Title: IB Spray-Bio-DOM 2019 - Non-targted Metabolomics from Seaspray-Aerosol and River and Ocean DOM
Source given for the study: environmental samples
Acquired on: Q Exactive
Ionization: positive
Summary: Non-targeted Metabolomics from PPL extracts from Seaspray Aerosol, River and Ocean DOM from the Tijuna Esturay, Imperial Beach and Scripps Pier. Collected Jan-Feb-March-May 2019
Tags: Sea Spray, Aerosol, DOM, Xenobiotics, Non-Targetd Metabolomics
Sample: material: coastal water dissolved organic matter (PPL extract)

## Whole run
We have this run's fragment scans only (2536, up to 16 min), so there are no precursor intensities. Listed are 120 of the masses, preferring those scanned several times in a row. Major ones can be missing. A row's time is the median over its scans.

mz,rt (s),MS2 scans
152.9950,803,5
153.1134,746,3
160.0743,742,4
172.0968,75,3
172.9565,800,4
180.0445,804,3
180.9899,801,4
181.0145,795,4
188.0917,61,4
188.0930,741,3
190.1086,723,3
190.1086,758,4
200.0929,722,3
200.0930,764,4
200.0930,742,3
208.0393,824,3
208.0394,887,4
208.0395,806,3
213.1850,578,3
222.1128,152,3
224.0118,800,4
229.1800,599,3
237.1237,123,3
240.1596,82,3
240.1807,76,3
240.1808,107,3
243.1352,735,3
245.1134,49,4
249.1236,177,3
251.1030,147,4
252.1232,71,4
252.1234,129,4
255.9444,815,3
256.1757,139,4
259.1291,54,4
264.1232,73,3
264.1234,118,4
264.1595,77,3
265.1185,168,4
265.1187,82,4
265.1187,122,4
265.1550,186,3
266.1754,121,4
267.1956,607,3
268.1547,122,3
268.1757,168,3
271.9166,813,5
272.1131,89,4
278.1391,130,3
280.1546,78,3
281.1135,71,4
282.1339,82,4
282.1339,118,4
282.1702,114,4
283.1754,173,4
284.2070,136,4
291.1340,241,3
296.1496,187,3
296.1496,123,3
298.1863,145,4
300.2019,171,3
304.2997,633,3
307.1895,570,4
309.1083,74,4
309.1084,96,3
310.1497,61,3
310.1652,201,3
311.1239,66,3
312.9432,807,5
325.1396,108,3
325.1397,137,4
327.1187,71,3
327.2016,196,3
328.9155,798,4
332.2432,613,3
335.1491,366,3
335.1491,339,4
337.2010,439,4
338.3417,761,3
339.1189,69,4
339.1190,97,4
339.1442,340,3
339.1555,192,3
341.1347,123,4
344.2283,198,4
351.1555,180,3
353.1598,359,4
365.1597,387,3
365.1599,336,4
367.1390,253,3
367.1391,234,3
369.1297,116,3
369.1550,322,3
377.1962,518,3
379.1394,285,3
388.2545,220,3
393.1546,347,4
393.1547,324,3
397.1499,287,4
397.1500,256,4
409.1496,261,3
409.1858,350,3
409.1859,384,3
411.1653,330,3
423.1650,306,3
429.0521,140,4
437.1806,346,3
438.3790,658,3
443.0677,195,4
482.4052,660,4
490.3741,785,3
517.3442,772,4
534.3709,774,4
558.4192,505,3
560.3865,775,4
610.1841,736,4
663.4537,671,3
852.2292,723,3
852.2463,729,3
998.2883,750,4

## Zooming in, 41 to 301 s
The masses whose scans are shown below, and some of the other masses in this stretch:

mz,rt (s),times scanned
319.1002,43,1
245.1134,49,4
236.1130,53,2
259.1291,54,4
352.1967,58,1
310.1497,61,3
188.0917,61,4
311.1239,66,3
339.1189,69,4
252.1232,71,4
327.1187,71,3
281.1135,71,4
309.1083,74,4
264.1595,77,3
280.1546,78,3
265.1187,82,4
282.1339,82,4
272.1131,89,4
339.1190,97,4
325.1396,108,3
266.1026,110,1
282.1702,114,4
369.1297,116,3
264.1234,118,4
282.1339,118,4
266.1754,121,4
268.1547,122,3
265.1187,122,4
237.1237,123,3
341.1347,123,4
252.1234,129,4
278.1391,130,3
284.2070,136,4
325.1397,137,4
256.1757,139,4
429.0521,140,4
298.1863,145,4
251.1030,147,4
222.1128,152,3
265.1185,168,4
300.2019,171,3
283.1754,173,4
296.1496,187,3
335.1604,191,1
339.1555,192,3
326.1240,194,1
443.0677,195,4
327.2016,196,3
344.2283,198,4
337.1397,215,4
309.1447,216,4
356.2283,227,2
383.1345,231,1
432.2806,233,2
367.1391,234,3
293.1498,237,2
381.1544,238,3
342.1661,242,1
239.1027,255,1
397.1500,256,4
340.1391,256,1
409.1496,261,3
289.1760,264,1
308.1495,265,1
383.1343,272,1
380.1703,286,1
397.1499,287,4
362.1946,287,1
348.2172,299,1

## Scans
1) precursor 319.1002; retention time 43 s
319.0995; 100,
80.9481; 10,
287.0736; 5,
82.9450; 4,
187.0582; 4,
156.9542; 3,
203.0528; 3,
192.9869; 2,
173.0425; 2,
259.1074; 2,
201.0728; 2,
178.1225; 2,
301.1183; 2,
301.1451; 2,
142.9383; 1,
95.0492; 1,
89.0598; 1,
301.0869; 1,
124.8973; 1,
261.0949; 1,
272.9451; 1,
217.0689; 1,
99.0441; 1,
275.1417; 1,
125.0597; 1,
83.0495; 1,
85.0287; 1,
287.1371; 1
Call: Tentative composition C11H20NaO9+.

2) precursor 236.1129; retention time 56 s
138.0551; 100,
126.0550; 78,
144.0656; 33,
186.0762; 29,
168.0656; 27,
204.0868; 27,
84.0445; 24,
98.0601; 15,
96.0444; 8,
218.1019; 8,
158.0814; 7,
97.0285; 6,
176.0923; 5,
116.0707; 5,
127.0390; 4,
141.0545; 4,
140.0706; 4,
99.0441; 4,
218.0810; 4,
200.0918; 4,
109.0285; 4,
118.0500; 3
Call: Likely Methyl 2-acetamido-2-deoxy-glucopyranoside, COC1OC(CO)C(O)C(O)C1NC(C)=O or a close isomer (C9H17NO6, [M+H]+). Likely class: Organooxygen compounds.
Annotated peaks: 84.0445 C4H6NO+; 96.0444 C5H6NO+; 97.0285 C5H5O2+; 98.0601 C5H8NO+; 99.0441 C5H7O2+; 116.0707 C5H10NO2+; 126.0550 C6H8NO2+; 127.0390 C6H7O3+; 138.0551 C7H8NO2+; 140.0706 C7H10NO2+; 141.0545 C7H9O3+; 144.0656 C6H10NO3+; 158.0814 C7H12NO3+; 168.0656 C8H10NO3+; 176.0923 C7H14NO4+; 186.0762 C8H12NO4+; 204.0868 C8H14NO5+; 218.1019 C9H16NO5+

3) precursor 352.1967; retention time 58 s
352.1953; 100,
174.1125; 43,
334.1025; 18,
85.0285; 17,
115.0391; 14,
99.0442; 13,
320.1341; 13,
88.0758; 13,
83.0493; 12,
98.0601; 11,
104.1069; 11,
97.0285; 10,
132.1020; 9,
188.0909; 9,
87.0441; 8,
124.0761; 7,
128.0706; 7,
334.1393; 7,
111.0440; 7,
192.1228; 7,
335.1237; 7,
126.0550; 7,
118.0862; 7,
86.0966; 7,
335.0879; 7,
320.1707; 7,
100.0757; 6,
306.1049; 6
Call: Likely formula C15H29NO8 ([M+H]+, ion C15H30NO8+). A better scan would help confirm this.
Annotated peaks: 83.0493 C5H7O+; 85.0285 C4H5O2+; 86.0966 C5H12N+; 87.0441 C4H7O2+; 88.0758 C4H10NO+; 97.0285 C5H5O2+; 98.0601 C5H8NO+; 99.0442 C5H7O2+; 100.0757 C5H10NO+; 104.1069 C5H14NO+; 111.0440 C6H7O2+; 115.0391 C5H7O3+; 118.0862 C5H12NO2+; 124.0761 C7H10NO+; 126.0550 C6H8NO2+; 128.0706 C6H10NO2+; 132.1020 C6H14NO2+; 174.1125 C8H16NO3+; 188.0909 C8H14NO4+; 192.1228 C8H18NO4+; 320.1707 C14H26NO7+; 352.1953 C15H30NO8+ precursor

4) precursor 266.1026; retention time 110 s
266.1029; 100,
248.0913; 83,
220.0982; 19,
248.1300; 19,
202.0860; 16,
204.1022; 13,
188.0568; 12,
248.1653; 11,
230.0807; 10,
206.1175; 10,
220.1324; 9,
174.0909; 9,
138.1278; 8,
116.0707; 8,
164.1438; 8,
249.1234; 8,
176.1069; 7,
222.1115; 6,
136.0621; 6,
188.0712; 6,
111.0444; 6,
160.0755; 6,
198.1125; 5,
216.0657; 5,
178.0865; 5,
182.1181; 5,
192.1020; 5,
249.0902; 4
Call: Likely formula C13H15NO5 ([M+H]+, ion C13H16NO5+).
Annotated peaks: 111.0444 C6H7O2+; 116.0707 C5H10NO2+; 160.0755 C10H10NO+; 174.0909 C11H12NO+; 176.1069 C11H14NO+; 178.0865 C10H12NO2+; 182.1181 C10H16NO2+; 188.0712 C11H10NO2+; 192.1020 C11H14NO2+; 202.0860 C12H12NO2+; 204.1022 C12H14NO2+; 216.0657 C12H10NO3+; 230.0807 C13H12NO3+; 248.0913 C13H14NO4+; 266.1029 C13H16NO5+ precursor

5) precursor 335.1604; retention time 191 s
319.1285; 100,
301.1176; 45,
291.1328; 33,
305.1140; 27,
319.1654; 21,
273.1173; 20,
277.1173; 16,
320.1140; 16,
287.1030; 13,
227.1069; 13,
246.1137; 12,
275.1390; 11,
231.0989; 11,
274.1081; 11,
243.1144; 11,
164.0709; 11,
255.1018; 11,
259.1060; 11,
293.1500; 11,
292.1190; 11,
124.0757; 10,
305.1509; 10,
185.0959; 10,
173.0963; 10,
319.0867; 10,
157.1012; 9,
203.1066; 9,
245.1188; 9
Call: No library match. No confident formula. Precursor loses C2H2O to 293.1500, C2H4O2 to 275.1390. By mass alone: 157.1012 C12H13+, 124.0757 C7H10NO+.

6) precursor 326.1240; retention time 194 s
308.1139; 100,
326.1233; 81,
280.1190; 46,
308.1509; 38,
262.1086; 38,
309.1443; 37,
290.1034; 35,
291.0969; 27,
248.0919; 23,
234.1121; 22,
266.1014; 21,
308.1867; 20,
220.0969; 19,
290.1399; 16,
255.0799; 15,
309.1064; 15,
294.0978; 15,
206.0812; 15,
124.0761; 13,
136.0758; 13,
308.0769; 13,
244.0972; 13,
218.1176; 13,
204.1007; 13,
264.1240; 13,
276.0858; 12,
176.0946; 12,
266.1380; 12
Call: Likely formula C15H19NO7 ([M+H]+, ion C15H20NO7+).
Annotated peaks: 124.0761 C7H10NO+; 136.0758 C8H10NO+; 206.0812 C11H12NO3+; 218.1176 C13H16NO2+; 220.0969 C12H14NO3+; 234.1121 C13H16NO3+; 244.0972 C14H14NO3+; 248.0919 C13H14NO4+; 264.1240 C14H18NO4+; 266.1014 C13H16NO5+; 276.0858 C14H14NO5+; 280.1190 C14H18NO5+; 290.1034 C15H16NO5+; 294.0978 C14H16NO6+; 308.1139 C15H18NO6+; 326.1233 C15H20NO7+ precursor

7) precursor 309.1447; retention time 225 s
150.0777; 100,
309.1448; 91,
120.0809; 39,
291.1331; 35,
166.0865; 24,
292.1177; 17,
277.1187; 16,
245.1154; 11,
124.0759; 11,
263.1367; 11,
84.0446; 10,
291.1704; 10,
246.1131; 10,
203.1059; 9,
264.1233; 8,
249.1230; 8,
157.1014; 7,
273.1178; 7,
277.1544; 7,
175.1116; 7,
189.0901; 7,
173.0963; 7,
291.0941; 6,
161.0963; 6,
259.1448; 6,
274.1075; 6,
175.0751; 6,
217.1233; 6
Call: Likely formula C15H20N2O5 ([M+H]+, ion C15H21N2O5+).
Annotated peaks: 84.0446 C4H6NO+; 120.0809 C8H10N+; 124.0759 C7H10NO+; 157.1014 C12H13+; 161.0963 C11H13O+; 166.0865 C9H12NO2+; 173.0963 C12H13O+; 175.0751 C11H11O2+; 175.1116 C12H15O+; 189.0901 C12H13O2+; 203.1059 C13H15O2+; 217.1233 C14H17O2+; 246.1131 C14H16NO3+; 249.1230 C13H17N2O3+; 264.1233 C14H18NO4+; 274.1075 C15H16NO4+; 277.1187 C14H17N2O4+; 291.1331 C15H19N2O4+; 292.1177 C15H18NO5+; 309.1448 C15H21N2O5+ precursor

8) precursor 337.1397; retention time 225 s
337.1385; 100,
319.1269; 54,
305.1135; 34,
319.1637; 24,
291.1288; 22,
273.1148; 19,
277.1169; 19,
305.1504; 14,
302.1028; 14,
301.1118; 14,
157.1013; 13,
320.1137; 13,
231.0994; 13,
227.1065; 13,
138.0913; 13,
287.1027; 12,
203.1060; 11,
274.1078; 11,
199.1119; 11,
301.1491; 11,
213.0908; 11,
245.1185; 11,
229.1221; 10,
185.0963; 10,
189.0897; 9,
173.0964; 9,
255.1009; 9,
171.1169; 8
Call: Tentative composition C16H21N2O6+.
Annotated peaks: 138.0913 C8H12NO+; 157.1013 C12H13+; 171.1169 C13H15+; 173.0964 C12H13O+; 185.0963 C13H13O+; 199.1119 C14H15O+; 203.1060 C13H15O2+; 213.0908 C14H13O2+; 227.1065 C15H15O2+; 229.1221 C15H17O2+; 274.1078 C15H16NO4+; 287.1027 C15H15N2O4+; 302.1028 C16H16NO5+; 305.1135 C15H17N2O5+; 320.1137 C16H18NO6+; 337.1385 C16H21N2O6+ precursor

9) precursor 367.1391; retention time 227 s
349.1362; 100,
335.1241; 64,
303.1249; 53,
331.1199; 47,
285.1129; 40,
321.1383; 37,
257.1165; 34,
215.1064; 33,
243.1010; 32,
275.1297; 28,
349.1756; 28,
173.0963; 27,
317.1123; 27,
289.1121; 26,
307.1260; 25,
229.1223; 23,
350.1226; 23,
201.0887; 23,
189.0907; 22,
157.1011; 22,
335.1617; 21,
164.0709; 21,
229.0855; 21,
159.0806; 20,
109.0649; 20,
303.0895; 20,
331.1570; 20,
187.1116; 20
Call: Ion formula C18H23O8+; adduct and structure open. A better scan would help confirm this.

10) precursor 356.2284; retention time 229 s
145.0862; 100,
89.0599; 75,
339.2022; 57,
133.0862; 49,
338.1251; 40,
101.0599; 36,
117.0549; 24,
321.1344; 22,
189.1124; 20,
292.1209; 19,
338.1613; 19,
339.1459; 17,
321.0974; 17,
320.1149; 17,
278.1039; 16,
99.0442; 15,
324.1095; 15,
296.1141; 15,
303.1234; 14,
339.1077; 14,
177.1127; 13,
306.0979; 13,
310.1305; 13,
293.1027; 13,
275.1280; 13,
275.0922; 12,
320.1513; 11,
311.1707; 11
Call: Tentatively CCOC(=O)CCOCCOCCOCCOCCOCCO or a related isomer (C15H30O8, [M+NH4]+).
Ranked candidates for C15H30O8 [M+NH4]+: CCOC(=O)CCOCCOCCOCCOCCOCCO: 0.36; other: 0.64
Annotated peaks: 89.0599 C4H9O2+; 99.0442 C5H7O2+; 101.0599 C5H9O2+; 117.0549 C5H9O3+; 133.0862 C6H13O3+; 145.0862 C7H13O3+; 177.1127 C8H17O4+; 189.1124 C9H17O4+; 311.1707 C13H27O8+; 339.2022 C15H31O8+

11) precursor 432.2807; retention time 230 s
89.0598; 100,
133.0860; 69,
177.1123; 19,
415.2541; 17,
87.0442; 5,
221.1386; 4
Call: Likely Nonaethylene glycol, OCCOCCOCCOCCOCCOCCOCCOCCOCCO (C18H38O10, [M+NH4]+). Likely class: Organooxygen compounds.
Ranked candidates for C18H38O10 [M+NH4]+: Nonaethylene glycol, OCCOCCOCCOCCOCCOCCOCCOCCOCCO: 0.72; other: 0.28
Annotated peaks: 87.0442 C4H7O2+; 89.0598 C4H9O2+; 133.0860 C6H13O3+; 177.1123 C8H17O4+; 415.2541 C18H39O10+

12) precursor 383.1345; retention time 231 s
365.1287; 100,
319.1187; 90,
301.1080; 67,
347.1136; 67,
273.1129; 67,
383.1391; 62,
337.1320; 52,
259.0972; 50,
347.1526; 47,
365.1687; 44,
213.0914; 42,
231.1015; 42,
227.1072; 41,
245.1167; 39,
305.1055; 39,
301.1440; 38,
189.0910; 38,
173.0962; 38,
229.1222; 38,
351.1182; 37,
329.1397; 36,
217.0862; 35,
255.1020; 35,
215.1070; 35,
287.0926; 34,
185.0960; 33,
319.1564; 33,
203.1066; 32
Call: Likely formula C18H22O9 ([M+H]+, ion C18H23O9+).
Annotated peaks: 173.0962 C12H13O+; 185.0960 C13H13O+; 189.0910 C12H13O2+; 203.1066 C13H15O2+; 213.0914 C14H13O2+; 215.1070 C14H15O2+; 217.0862 C13H13O3+; 227.1072 C15H15O2+; 229.1222 C15H17O2+; 231.1015 C14H15O3+; 245.1167 C15H17O3+; 255.1020 C16H15O3+; 259.0972 C15H15O4+; 273.1129 C16H17O4+; 301.1080 C17H17O5+; 319.1187 C17H19O6+; 347.1136 C18H19O7+

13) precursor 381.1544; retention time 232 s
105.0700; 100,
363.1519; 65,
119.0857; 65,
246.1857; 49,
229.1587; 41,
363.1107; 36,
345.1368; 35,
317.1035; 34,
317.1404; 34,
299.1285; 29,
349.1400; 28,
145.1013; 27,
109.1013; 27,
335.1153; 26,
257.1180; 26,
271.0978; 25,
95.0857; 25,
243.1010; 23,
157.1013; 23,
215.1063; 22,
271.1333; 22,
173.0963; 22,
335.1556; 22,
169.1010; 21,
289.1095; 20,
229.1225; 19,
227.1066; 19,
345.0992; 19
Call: Likely formula C19H24O8 ([M+H]+, ion C19H25O8+).
Annotated peaks: 95.0857 C7H11+; 105.0700 C8H9+; 109.1013 C8H13+; 119.0857 C9H11+; 145.1013 C11H13+; 157.1013 C12H13+; 169.1010 C13H13+; 173.0963 C12H13O+; 215.1063 C14H15O2+; 227.1066 C15H15O2+; 229.1225 C15H17O2+; 229.1587 C16H21O+; 243.1010 C15H15O3+; 257.1180 C16H17O3+; 271.1333 C17H19O3+; 299.1285 C18H19O4+

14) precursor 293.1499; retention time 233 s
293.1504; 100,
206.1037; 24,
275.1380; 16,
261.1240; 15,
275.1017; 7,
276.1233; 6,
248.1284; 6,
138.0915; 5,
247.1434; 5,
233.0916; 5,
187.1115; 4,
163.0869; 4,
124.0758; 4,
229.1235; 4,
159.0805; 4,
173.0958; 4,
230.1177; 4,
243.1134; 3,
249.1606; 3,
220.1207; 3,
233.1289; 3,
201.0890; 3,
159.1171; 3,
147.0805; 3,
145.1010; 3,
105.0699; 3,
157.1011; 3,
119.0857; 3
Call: Likely formula C15H20N2O4 ([M+H]+, ion C15H21N2O4+).
Annotated peaks: 105.0699 C8H9+; 119.0857 C9H11+; 124.0758 C7H10NO+; 138.0915 C8H12NO+; 145.1010 C11H13+; 147.0805 C10H11O+; 157.1011 C12H13+; 159.0805 C11H11O+; 159.1171 C12H15+; 163.0869 C9H11N2O+; 173.0958 C12H13O+; 187.1115 C13H15O+; 220.1207 C12H16N2O2+•; 230.1177 C14H16NO2+; 233.0916 C12H13N2O3+; 233.1289 C13H17N2O2+; 243.1134 C14H15N2O2+; 247.1434 C14H19N2O2+; 248.1284 C14H18NO3+; 249.1606 C14H21N2O2+; 261.1240 C14H17N2O3+; 276.1233 C15H18NO4+; 293.1504 C15H21N2O4+ precursor

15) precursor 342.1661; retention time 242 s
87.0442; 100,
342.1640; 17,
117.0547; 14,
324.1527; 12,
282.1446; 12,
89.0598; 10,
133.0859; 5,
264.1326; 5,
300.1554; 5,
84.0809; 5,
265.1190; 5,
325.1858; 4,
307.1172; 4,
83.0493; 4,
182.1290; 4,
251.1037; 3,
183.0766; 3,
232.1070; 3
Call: Tentative composition C15H24N3O6+.
Annotated peaks: 84.0809 C5H10N+; 87.0442 C4H7O2+; 89.0598 C4H9O2+; 117.0547 C5H9O3+; 133.0859 C6H13O3+; 265.1190 C13H17N2O4+; 282.1446 C13H20N3O4+; 300.1554 C13H22N3O5+; 342.1640 C15H24N3O6+ precursor

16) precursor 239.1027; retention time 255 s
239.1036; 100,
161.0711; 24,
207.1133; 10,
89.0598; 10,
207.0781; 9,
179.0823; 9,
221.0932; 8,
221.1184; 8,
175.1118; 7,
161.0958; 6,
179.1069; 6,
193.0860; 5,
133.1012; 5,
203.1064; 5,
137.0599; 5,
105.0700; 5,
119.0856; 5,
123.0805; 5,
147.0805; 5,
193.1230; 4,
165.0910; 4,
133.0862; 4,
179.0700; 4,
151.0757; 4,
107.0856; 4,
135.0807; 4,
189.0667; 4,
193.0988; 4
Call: Likely formula C11H14N2O4 ([M+H]+, ion C11H15N2O4+).
Ranked candidates for C11H14N2O4 [M+H]+: 3-[5-(3-methoxy-3-oxopropyl)pyrazin-2-yl]propanoic acid, COC(=O)CCc1cnc(CCC(=O)O)cn1: 0.27; other: 0.73
Annotated peaks: 89.0598 C4H9O2+; 105.0700 C8H9+; 107.0856 C8H11+; 119.0856 C9H11+; 123.0805 C8H11O+; 133.1012 C10H13+; 135.0807 C9H11O+; 137.0599 C8H9O2+; 147.0805 C10H11O+; 151.0757 C9H11O2+; 161.0711 C9H9N2O+; 165.0910 C10H13O2+; 179.0700 C10H11O3+; 179.0823 C9H11N2O2+; 189.0667 C10H9N2O2+; 239.1036 C11H15N2O4+ precursor

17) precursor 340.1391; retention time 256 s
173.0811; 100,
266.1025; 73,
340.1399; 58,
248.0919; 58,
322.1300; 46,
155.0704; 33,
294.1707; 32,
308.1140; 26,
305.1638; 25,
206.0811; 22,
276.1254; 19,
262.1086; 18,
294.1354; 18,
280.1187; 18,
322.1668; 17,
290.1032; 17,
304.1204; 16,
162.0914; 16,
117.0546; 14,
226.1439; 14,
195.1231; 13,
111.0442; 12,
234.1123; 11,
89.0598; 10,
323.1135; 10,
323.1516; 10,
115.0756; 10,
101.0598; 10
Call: Ion formula C16H22NO7+; adduct and structure open.
Annotated peaks: 89.0598 C4H9O2+; 101.0598 C5H9O2+; 111.0442 C6H7O2+; 115.0756 C6H11O2+; 117.0546 C5H9O3+; 155.0704 C8H11O3+; 162.0914 C10H12NO+; 173.0811 C8H13O4+; 206.0811 C11H12NO3+; 226.1439 C12H20NO3+; 234.1123 C13H16NO3+; 248.0919 C13H14NO4+; 266.1025 C13H16NO5+; 280.1187 C14H18NO5+; 290.1032 C15H16NO5+; 308.1140 C15H18NO6+; 323.1135 C16H19O7+; 340.1399 C16H22NO7+ precursor

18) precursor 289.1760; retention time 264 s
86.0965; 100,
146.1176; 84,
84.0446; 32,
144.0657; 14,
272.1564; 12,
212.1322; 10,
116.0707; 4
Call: Likely formula C13H24N2O5 ([M+H]+, ion C13H25N2O5+).
Ranked candidates for C13H24N2O5 [M+H]+: COC(=O)C(N)CCC(=O)NC(CC(C)C)C(=O)OC (in silico): 0.13; other: 0.87
Annotated peaks: 84.0446 C4H6NO+; 86.0965 C5H12N+; 144.0657 C6H10NO3+; 146.1176 C7H16NO2+

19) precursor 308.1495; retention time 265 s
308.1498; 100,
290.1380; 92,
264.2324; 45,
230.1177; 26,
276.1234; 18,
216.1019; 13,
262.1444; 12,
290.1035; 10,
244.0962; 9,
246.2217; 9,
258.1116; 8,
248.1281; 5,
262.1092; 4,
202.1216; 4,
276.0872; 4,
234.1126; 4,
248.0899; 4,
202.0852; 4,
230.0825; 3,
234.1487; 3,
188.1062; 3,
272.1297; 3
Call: Likely formula C16H21NO5 ([M+H]+, ion C16H22NO5+).
Annotated peaks: 216.1019 C13H14NO2+; 230.1177 C14H16NO2+; 234.1126 C13H16NO3+; 244.0962 C14H14NO3+; 248.1281 C14H18NO3+; 262.1444 C15H20NO3+; 276.1234 C15H18NO4+; 290.1380 C16H20NO4+; 308.1498 C16H22NO5+ precursor

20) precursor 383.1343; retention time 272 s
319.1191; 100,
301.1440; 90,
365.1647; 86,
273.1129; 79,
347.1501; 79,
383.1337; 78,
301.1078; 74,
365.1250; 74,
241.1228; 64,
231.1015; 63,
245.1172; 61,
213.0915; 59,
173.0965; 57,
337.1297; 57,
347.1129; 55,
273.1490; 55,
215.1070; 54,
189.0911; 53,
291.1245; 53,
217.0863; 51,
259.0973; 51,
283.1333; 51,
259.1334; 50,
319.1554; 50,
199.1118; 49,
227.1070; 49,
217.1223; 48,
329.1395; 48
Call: Likely formula C18H22O9 ([M+H]+, ion C18H23O9+).
Annotated peaks: 173.0965 C12H13O+; 189.0911 C12H13O2+; 199.1118 C14H15O+; 213.0915 C14H13O2+; 215.1070 C14H15O2+; 217.0863 C13H13O3+; 217.1223 C14H17O2+; 227.1070 C15H15O2+; 231.1015 C14H15O3+; 241.1228 C16H17O2+; 245.1172 C15H17O3+; 259.0973 C15H15O4+; 259.1334 C16H19O3+; 273.1129 C16H17O4+; 301.1078 C17H17O5+; 347.1129 C18H19O7+; 383.1337 C18H23O9+ precursor

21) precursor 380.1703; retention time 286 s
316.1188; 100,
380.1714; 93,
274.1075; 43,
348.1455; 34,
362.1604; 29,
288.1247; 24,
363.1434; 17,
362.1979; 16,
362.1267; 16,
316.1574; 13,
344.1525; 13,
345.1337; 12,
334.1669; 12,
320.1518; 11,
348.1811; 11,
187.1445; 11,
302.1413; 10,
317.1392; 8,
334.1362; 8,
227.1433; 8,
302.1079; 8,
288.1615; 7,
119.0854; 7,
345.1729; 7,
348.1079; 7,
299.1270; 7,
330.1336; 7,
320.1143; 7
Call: Ion formula C19H26NO7+; adduct and structure open.
Annotated peaks: 119.0854 C9H11+; 227.1433 C16H19O+; 274.1075 C15H16NO4+; 299.1270 C18H19O4+; 316.1188 C17H18NO5+; 317.1392 C18H21O5+; 330.1336 C18H20NO5+; 345.1337 C19H21O6+; 362.1604 C19H24NO6+; 363.1434 C19H23O7+; 380.1714 C19H26NO7+ precursor

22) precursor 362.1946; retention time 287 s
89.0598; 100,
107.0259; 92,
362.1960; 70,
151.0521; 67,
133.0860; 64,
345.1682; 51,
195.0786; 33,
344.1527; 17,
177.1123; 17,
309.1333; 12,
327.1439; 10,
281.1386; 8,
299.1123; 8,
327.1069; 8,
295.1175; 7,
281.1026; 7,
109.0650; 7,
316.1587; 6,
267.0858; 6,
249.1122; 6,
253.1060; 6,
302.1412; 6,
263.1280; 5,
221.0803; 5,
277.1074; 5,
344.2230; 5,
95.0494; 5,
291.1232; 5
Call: Likely formula C14H29ClO7 ([M+NH4]+, ion C14H33ClNO7+).
Ranked candidates for C14H29ClO7 [M+NH4]+: OCCOCCOCCOCCOCCOCCOCCCl: 0.43; other: 0.57
Annotated peaks: 89.0598 C4H9O2+; 95.0494 C6H7O+; 107.0259 C4H8ClO+; 109.0650 C7H9O+; 133.0860 C6H13O3+; 151.0521 C6H12ClO2+; 177.1123 C8H17O4+; 195.0786 C8H16ClO3+; 345.1682 C14H30ClO7+; 362.1960 C14H33ClNO7+ precursor

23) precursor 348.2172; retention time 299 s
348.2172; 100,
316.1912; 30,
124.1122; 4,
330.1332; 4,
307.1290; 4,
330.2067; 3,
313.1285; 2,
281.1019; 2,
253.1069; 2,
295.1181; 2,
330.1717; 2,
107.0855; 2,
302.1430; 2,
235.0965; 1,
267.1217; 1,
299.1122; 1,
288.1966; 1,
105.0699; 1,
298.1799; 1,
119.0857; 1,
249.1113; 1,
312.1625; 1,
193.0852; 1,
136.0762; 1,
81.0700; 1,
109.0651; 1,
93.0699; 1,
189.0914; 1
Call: Ion formula C20H30NO4+; adduct and structure open.
Annotated peaks: 107.0855 C8H11+; 124.1122 C8H14N+; 235.0965 C13H15O4+; 316.1912 C19H26NO3+; 330.2067 C20H28NO3+; 348.2172 C20H30NO4+ precursor

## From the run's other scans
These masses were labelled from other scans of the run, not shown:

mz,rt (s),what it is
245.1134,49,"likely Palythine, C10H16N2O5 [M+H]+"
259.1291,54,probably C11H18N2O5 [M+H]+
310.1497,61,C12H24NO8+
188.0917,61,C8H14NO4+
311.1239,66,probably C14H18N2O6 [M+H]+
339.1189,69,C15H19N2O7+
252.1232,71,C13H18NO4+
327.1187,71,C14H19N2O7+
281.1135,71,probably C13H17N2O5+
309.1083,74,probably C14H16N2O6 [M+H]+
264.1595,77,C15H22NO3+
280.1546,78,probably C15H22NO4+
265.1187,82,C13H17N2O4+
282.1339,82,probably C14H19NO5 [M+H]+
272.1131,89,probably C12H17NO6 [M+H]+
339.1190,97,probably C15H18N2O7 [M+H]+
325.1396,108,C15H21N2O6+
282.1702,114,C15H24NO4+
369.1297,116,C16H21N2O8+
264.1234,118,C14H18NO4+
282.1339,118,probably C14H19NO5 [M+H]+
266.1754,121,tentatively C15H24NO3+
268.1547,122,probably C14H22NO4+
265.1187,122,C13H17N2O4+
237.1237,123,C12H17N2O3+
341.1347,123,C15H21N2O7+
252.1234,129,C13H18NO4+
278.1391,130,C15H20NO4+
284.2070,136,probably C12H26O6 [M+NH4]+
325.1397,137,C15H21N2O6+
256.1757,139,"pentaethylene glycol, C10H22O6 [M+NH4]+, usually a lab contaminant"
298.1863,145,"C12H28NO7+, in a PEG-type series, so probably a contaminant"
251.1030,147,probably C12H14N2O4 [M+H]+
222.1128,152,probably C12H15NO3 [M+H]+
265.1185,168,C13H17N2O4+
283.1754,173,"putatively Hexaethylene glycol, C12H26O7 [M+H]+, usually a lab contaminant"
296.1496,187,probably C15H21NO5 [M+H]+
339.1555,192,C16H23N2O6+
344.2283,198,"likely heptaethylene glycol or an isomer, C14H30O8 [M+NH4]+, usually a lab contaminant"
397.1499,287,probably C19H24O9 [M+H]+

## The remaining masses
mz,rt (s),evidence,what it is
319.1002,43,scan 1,tentatively C11H20NaO9+
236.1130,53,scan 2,"likely Methyl 2-acetamido-2-deoxy-glucopyranoside or an isomer, C9H17NO6 [M+H]+"
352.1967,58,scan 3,probably C15H29NO8 [M+H]+
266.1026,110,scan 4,probably C13H15NO5 [M+H]+
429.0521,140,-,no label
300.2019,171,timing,"probably [M+NH4]+ of the molecule that gives 283.1754 (putatively Hexaethylene glycol), usually a lab contaminant"
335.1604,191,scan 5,no label
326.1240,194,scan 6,probably C15H19NO7 [M+H]+
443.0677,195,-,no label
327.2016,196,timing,"probably [M+H]+ of the molecule that gives 344.2283 (likely heptaethylene glycol or an isomer), usually a lab contaminant"
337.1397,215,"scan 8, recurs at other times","tentatively C16H21N2O6+ (perhaps background, or a peak's tail)"
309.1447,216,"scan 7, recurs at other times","probably C15H20N2O5 [M+H]+ (perhaps background, or a peak's tail)"
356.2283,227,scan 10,"tentatively CCOC(=O)CCOCCOCCOCCOCCOCCO or an isomer, C15H30O8 [M+NH4]+, usually a lab contaminant"
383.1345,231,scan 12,probably C18H22O9 [M+H]+
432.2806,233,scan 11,"likely Nonaethylene glycol, C18H38O10 [M+NH4]+, usually a lab contaminant"
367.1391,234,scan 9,probably C18H23O8+
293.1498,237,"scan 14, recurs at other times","probably C15H20N2O4 [M+H]+ (perhaps background, or a peak's tail)"
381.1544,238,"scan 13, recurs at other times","probably C19H24O8 [M+H]+ (perhaps background, or a peak's tail)"
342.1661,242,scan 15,tentatively C15H24N3O6+
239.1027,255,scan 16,probably C11H14N2O4 [M+H]+
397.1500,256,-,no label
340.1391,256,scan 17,C16H22NO7+
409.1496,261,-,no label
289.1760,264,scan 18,probably C13H24N2O5 [M+H]+
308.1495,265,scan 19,probably C16H21NO5 [M+H]+
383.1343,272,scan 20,probably C18H22O9 [M+H]+
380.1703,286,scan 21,C19H26NO7+
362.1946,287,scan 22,probably C14H29ClO7 [M+NH4]+
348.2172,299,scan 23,C20H30NO4+

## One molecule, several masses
- At 173 s, 2 masses probably come from one molecule, putatively Hexaethylene glycol (C12H26O7), usually a lab contaminant: 283.1754 [M+H]+ and 300.2019 [M+NH4]+.
- At 198 s, 2 masses probably come from one molecule, likely heptaethylene glycol or an isomer (C14H30O8), usually a lab contaminant: 344.2283 [M+NH4]+ and 327.2016 [M+H]+.